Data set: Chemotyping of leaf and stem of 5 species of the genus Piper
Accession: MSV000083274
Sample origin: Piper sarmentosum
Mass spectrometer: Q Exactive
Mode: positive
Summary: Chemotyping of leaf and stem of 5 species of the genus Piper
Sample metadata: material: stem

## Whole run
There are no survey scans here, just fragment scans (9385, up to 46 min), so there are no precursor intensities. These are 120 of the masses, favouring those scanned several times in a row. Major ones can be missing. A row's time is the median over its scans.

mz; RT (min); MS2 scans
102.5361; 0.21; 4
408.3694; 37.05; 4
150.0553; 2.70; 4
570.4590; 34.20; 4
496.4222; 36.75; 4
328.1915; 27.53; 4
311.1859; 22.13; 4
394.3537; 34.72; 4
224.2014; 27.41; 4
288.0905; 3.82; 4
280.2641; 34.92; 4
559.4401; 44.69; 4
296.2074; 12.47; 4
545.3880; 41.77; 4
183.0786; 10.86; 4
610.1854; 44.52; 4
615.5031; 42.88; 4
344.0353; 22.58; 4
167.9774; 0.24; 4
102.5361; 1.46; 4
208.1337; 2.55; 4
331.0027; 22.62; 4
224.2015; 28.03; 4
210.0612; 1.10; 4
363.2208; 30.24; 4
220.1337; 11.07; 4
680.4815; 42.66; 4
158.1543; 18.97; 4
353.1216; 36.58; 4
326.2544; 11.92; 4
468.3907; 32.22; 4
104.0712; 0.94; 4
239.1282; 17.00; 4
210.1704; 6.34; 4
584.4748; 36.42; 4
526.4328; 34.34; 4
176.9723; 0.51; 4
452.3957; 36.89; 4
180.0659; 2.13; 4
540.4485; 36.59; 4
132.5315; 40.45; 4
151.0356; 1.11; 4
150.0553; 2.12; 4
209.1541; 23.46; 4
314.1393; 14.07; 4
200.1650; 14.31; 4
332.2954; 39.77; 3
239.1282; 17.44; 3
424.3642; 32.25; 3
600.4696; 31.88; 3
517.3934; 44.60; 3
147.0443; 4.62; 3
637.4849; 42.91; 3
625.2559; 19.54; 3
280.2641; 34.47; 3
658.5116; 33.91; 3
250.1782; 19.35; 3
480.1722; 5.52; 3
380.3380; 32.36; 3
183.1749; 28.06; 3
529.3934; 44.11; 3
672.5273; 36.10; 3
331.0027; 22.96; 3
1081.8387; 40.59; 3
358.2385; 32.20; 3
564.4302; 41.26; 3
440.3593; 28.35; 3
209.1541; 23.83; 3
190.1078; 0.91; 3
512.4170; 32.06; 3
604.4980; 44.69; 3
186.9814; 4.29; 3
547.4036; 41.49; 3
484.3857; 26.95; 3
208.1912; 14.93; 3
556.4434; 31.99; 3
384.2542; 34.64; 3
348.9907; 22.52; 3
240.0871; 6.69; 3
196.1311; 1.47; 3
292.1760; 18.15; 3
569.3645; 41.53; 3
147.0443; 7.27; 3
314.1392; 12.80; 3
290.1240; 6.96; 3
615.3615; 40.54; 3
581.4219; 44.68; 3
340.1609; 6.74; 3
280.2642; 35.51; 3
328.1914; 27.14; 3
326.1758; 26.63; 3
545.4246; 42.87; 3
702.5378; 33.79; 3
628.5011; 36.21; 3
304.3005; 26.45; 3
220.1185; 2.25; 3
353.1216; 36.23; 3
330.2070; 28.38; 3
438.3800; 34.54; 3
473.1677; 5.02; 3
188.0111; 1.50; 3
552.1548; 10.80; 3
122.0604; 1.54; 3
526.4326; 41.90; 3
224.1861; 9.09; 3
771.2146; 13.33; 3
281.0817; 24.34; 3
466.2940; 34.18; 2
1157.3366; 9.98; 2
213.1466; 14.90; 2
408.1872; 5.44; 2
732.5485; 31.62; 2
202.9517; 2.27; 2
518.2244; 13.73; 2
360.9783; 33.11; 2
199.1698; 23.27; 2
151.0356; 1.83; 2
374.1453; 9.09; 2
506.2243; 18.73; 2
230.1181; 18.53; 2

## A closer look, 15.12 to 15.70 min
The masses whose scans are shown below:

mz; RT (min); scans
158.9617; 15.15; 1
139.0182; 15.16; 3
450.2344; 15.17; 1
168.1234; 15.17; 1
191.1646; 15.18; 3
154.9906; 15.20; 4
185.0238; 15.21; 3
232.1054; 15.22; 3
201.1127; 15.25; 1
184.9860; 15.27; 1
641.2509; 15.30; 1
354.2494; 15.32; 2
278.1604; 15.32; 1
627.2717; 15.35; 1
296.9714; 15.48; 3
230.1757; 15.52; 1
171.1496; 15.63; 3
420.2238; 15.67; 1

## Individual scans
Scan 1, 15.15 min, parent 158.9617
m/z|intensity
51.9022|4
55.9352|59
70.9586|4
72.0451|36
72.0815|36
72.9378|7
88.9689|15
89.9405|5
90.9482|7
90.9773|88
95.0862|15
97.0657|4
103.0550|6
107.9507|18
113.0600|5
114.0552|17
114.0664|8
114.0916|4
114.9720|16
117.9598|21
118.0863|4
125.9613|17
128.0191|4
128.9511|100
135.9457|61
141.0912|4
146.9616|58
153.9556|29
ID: Likely salt cluster ion. Confidence 0.80.

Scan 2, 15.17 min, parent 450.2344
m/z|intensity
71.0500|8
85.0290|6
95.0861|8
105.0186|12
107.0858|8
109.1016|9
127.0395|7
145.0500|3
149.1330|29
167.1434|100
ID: Ranked ion formulas (unconfirmed): C20H36NO10+, score 0.86. If right, neutral C20H32O10, [M+NH4]+. Under C20H36NO10+: assigned ions: 167.1434 C11H19O+, 149.1330 C11H17+, 127.0395 C6H7O3+, 109.1016 C8H13+, 107.0858 C8H11+, 105.0186 C3H5O4+, 95.0861 C7H11+, 85.0290 C4H5O2+, 71.0500 C4H7O+. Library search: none.

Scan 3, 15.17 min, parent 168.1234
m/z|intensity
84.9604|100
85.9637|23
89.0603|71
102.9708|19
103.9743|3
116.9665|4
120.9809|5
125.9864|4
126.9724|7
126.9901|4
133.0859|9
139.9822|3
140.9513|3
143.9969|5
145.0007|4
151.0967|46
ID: C6H18NO4+; most likely C6H14O4 as [M+NH4]+. No structure assigned. Much of the strong signal is not assigned to this ion.

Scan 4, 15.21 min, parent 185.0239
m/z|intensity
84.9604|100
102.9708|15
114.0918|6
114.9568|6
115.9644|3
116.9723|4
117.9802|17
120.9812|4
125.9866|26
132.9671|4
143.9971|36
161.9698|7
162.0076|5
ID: Likely inorganic or metal-containing ion. Confidence 0.80.

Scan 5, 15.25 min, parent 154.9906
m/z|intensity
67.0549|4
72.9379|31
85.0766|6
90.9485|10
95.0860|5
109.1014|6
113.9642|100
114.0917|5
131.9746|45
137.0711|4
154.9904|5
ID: Likely inorganic or metal-containing ion. Confidence 0.80.

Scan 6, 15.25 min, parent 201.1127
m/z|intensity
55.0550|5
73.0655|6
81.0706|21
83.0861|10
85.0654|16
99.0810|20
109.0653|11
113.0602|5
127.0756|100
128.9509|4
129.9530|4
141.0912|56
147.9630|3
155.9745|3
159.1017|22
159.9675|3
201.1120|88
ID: Composition C10H17O4+; not identified further. Confidence 0.99.
Peaks: 201.1120 precursor; 159.1017 C8H15O3+ loss of C2H2O; 141.0912 C8H13O2+ loss of C2H4O2; 127.0756 C7H11O2+ loss of C3H6O2; 113.0602 C6H9O2+ loss of C4H8O2; 109.0653 C7H9O+ loss of C3H8O3; 99.0810 C6H11O+; 85.0654 C5H9O+; 83.0861 C6H11+; 81.0706 C6H9+; 73.0655 C4H9O+; 55.0550 C4H7+

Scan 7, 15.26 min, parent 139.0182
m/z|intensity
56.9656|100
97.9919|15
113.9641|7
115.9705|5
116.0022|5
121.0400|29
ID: Reads as calcium adduct ion (CaC4H7N2O+). Confidence 0.92.

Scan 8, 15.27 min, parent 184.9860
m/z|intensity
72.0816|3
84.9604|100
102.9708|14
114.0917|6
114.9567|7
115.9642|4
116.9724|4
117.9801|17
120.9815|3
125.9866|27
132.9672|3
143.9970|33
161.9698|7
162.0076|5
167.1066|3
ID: Likely inorganic or metal-containing ion. Confidence 0.80.

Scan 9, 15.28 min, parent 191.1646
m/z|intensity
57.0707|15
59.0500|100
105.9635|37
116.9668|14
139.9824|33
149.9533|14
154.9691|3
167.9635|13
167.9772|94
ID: C10H23O3+; most likely C10H22O3 as [M+H]+. No structure assigned. Much of the strong signal is not assigned to this ion.

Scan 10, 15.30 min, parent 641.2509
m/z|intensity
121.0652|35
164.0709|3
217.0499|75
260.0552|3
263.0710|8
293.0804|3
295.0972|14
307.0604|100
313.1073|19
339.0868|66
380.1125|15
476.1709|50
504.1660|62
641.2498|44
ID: C36H37N2O9+; most likely C36H36N2O9 as [M+H]+. No structure assigned. Confidence 0.99.
Chance of each structure for C36H36N2O9 [M+H]+: 0.10 COc1cc(C2c3c(cc(O)c(O)c3OC)C=C(C(=O)NCCc3ccc(O)cc3)C2C(=O)NCCc2ccc(O)cc2)ccc1O (in silico); 0.10 COc1cc2c(c(OC)c1O)C(c1ccc(O)c(O)c1)C(C(=O)NCCc1ccc(O)cc1)C(C(=O)NCCc1ccc(O)cc1)=C2; 0.06 COc1cc(C2c3c(cc(OC)c(O)c3O)C=C(C(=O)NCCc3ccc(O)cc3)C2C(=O)NCCc2ccc(O)cc2)ccc1O (in silico); 0.74 other
Peaks: 641.2498 precursor; 504.1660 C28H26NO8+; 476.1709 C27H26NO7+; 380.1125 C21H18NO6+; 339.0868 C19H15O6+; 313.1073 C18H17O5+; 307.0604 C18H11O5+; 295.0972 C18H15O4+; 263.0710 C17H11O3+; 217.0499 C12H9O4+; 121.0652 C8H9O+

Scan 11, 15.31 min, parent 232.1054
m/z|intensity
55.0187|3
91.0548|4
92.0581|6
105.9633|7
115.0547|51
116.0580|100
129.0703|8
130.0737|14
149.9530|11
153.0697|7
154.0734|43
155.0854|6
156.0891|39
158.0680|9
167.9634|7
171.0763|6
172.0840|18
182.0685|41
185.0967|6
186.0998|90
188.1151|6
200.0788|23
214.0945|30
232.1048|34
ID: Composition C14H15O3+; not identified further. What was isolated is the M+1 isotope of that ion.

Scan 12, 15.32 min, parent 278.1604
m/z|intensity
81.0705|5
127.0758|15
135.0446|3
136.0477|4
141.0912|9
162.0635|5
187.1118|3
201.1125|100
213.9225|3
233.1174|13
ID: C12H24NO6+; most likely C12H20O6 as [M+NH4]+. No structure assigned. Confidence 0.95.
Peaks: 201.1125 C10H17O4+ loss of C2H7NO2; 141.0912 C8H13O2+; 127.0758 C7H11O2+; 81.0705 C6H9+

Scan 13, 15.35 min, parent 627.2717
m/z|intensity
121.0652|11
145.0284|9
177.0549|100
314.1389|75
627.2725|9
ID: Composition C36H39N2O8+; not identified further. Confidence 1.00. Class: Phenols.
Peaks: 627.2725 precursor; 314.1389 C18H20NO4+; 177.0549 C10H9O3+; 145.0284 C9H5O2+; 121.0652 C8H9O+

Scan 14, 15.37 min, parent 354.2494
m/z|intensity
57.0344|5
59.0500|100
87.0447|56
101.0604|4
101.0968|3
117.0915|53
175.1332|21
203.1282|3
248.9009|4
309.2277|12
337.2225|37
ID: C16H36NO7+; most likely C16H32O7 as [M+NH4]+. No structure assigned. Confidence 0.98.
Chance of each structure for C16H32O7 [M+NH4]+: 0.11 CC(O)COC(C)COC(C)COC(C)COC(C)COC=O (in silico); 0.05 CC(COC(C)COC(C)COC(C)COC(C)CO)OC=O (in silico); 0.84 other
Peaks: 337.2225 C16H33O7+ loss of NH3; 309.2277 C15H33O6+ loss of CH3NO; 175.1332 C9H19O3+; 117.0915 C6H13O2+; 101.0604 C5H9O2+; 87.0447 C4H7O2+; 59.0500 C3H7O+; 57.0344 C3H5O+

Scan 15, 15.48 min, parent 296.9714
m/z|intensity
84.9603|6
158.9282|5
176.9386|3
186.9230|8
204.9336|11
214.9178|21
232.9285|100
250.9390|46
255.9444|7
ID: Likely inorganic or metal-containing ion. Confidence 0.80.

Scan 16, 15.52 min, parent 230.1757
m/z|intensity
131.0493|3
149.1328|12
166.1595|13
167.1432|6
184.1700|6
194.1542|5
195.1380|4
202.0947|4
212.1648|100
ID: C12H24NO3+; most likely C12H23NO3 as [M+H]+. No structure assigned. Confidence 0.97. Class: Fatty Acyls.
Chance of each structure for C12H23NO3 [M+H]+: 0.21 12-amino-12-oxododecanoic acid, NC(=O)CCCCCCCCCCC(=O)O (in silico); 0.79 other
Peaks: 212.1648 C12H22NO2+ loss of H2O; 194.1542 C12H20NO+ loss of 2 H2O; 184.1700 C11H22NO+ loss of CH2O2; 167.1432 C11H19O+ loss of CH5NO2; 166.1595 C11H20N+ loss of CH2O2 + H2O; 149.1328 C11H17+

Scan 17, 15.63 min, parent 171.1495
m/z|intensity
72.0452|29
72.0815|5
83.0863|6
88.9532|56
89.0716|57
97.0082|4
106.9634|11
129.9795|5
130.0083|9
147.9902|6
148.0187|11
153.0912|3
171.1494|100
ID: [M+H]+ of C9H18N2O; best candidate, uncertain: 3-Cyclohexyl-1,1-dimethylurea, CN(C)C(=O)NC1CCCCC1. Confidence 0.52.
Chance of each structure for C9H18N2O [M+H]+: 0.52 3-Cyclohexyl-1,1-dimethylurea, CN(C)C(=O)NC1CCCCC1; 0.48 other
Peaks: 171.1494 precursor; 89.0716 C3H9N2O+ loss of C6H10; 83.0863 C6H11+ loss of C3H8N2O; 72.0815 C4H10N+ loss of C5H9NO; 72.0452 C3H6NO+ loss of C6H13N

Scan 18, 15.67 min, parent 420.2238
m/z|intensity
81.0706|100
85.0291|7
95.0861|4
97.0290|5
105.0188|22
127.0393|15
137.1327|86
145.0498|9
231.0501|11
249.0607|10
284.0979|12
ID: [M+NH4]+ of C19H30O9; a weak lead is C=CC(C)(CCC=C(C)C)OC1OC(COC(=O)CC(=O)O)C(O)C(O)C1O or something close to it. Confidence 0.51.
Chance of each structure for C19H30O9 [M+NH4]+: 0.26 C=CC(C)(CCC=C(C)C)OC1OC(COC(=O)CC(=O)O)C(O)C(O)C1O; 0.26 CC(C)=CCCC(C)=CCOC1OC(COC(=O)CC(=O)O)C(O)C(O)C1O; 0.48 other
Peaks: 284.0979 C9H18NO9+; 249.0607 C9H13O8+; 231.0501 C9H11O7+; 145.0498 C6H9O4+; 137.1327 C10H17+; 127.0393 C6H7O3+; 105.0188 C3H5O4+; 97.0290 C5H5O2+; 85.0291 C4H5O2+; 81.0706 C6H9+

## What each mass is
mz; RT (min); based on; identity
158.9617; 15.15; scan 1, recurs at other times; probably a salt cluster ion (perhaps background, or a peak's tail)
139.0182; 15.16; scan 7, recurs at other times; probably a calcium adduct ion (perhaps background, or a peak's tail)
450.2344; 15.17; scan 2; no label
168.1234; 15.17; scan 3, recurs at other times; probably C6H14O4 [M+NH4]+ (the spectrum may be mixed) (perhaps background, or a peak's tail)
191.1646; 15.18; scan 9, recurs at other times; probably C10H22O3 [M+H]+ (the spectrum may be mixed) (perhaps background, or a peak's tail)
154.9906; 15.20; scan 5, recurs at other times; probably an inorganic or metal-containing ion (perhaps background, or a peak's tail)
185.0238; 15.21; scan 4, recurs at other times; probably an inorganic or metal-containing ion (perhaps background, or a peak's tail)
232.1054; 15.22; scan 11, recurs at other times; perhaps an isotope peak of C14H15O3+ (perhaps background, or a peak's tail)
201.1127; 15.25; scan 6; C10H17O4+
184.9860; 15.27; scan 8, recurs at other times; probably an inorganic or metal-containing ion (perhaps background, or a peak's tail)
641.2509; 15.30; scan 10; probably C36H36N2O9 [M+H]+
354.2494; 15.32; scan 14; probably C16H32O7 [M+NH4]+
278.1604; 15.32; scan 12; probably C12H20O6 [M+NH4]+
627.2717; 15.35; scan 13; C36H39N2O8+
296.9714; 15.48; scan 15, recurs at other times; probably an inorganic or metal-containing ion (perhaps background, or a peak's tail)
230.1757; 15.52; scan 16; probably C12H23NO3 [M+H]+
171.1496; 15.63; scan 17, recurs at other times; tentatively 3-Cyclohexyl-1,1-dimethylurea, C9H18N2O [M+H]+ (perhaps background, or a peak's tail)
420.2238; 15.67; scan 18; tentatively C=CC(C)(CCC=C(C)C)OC1OC(COC(=O)CC(=O)O)C(O)C(O)C1O or an isomer, C19H30O9 [M+NH4]+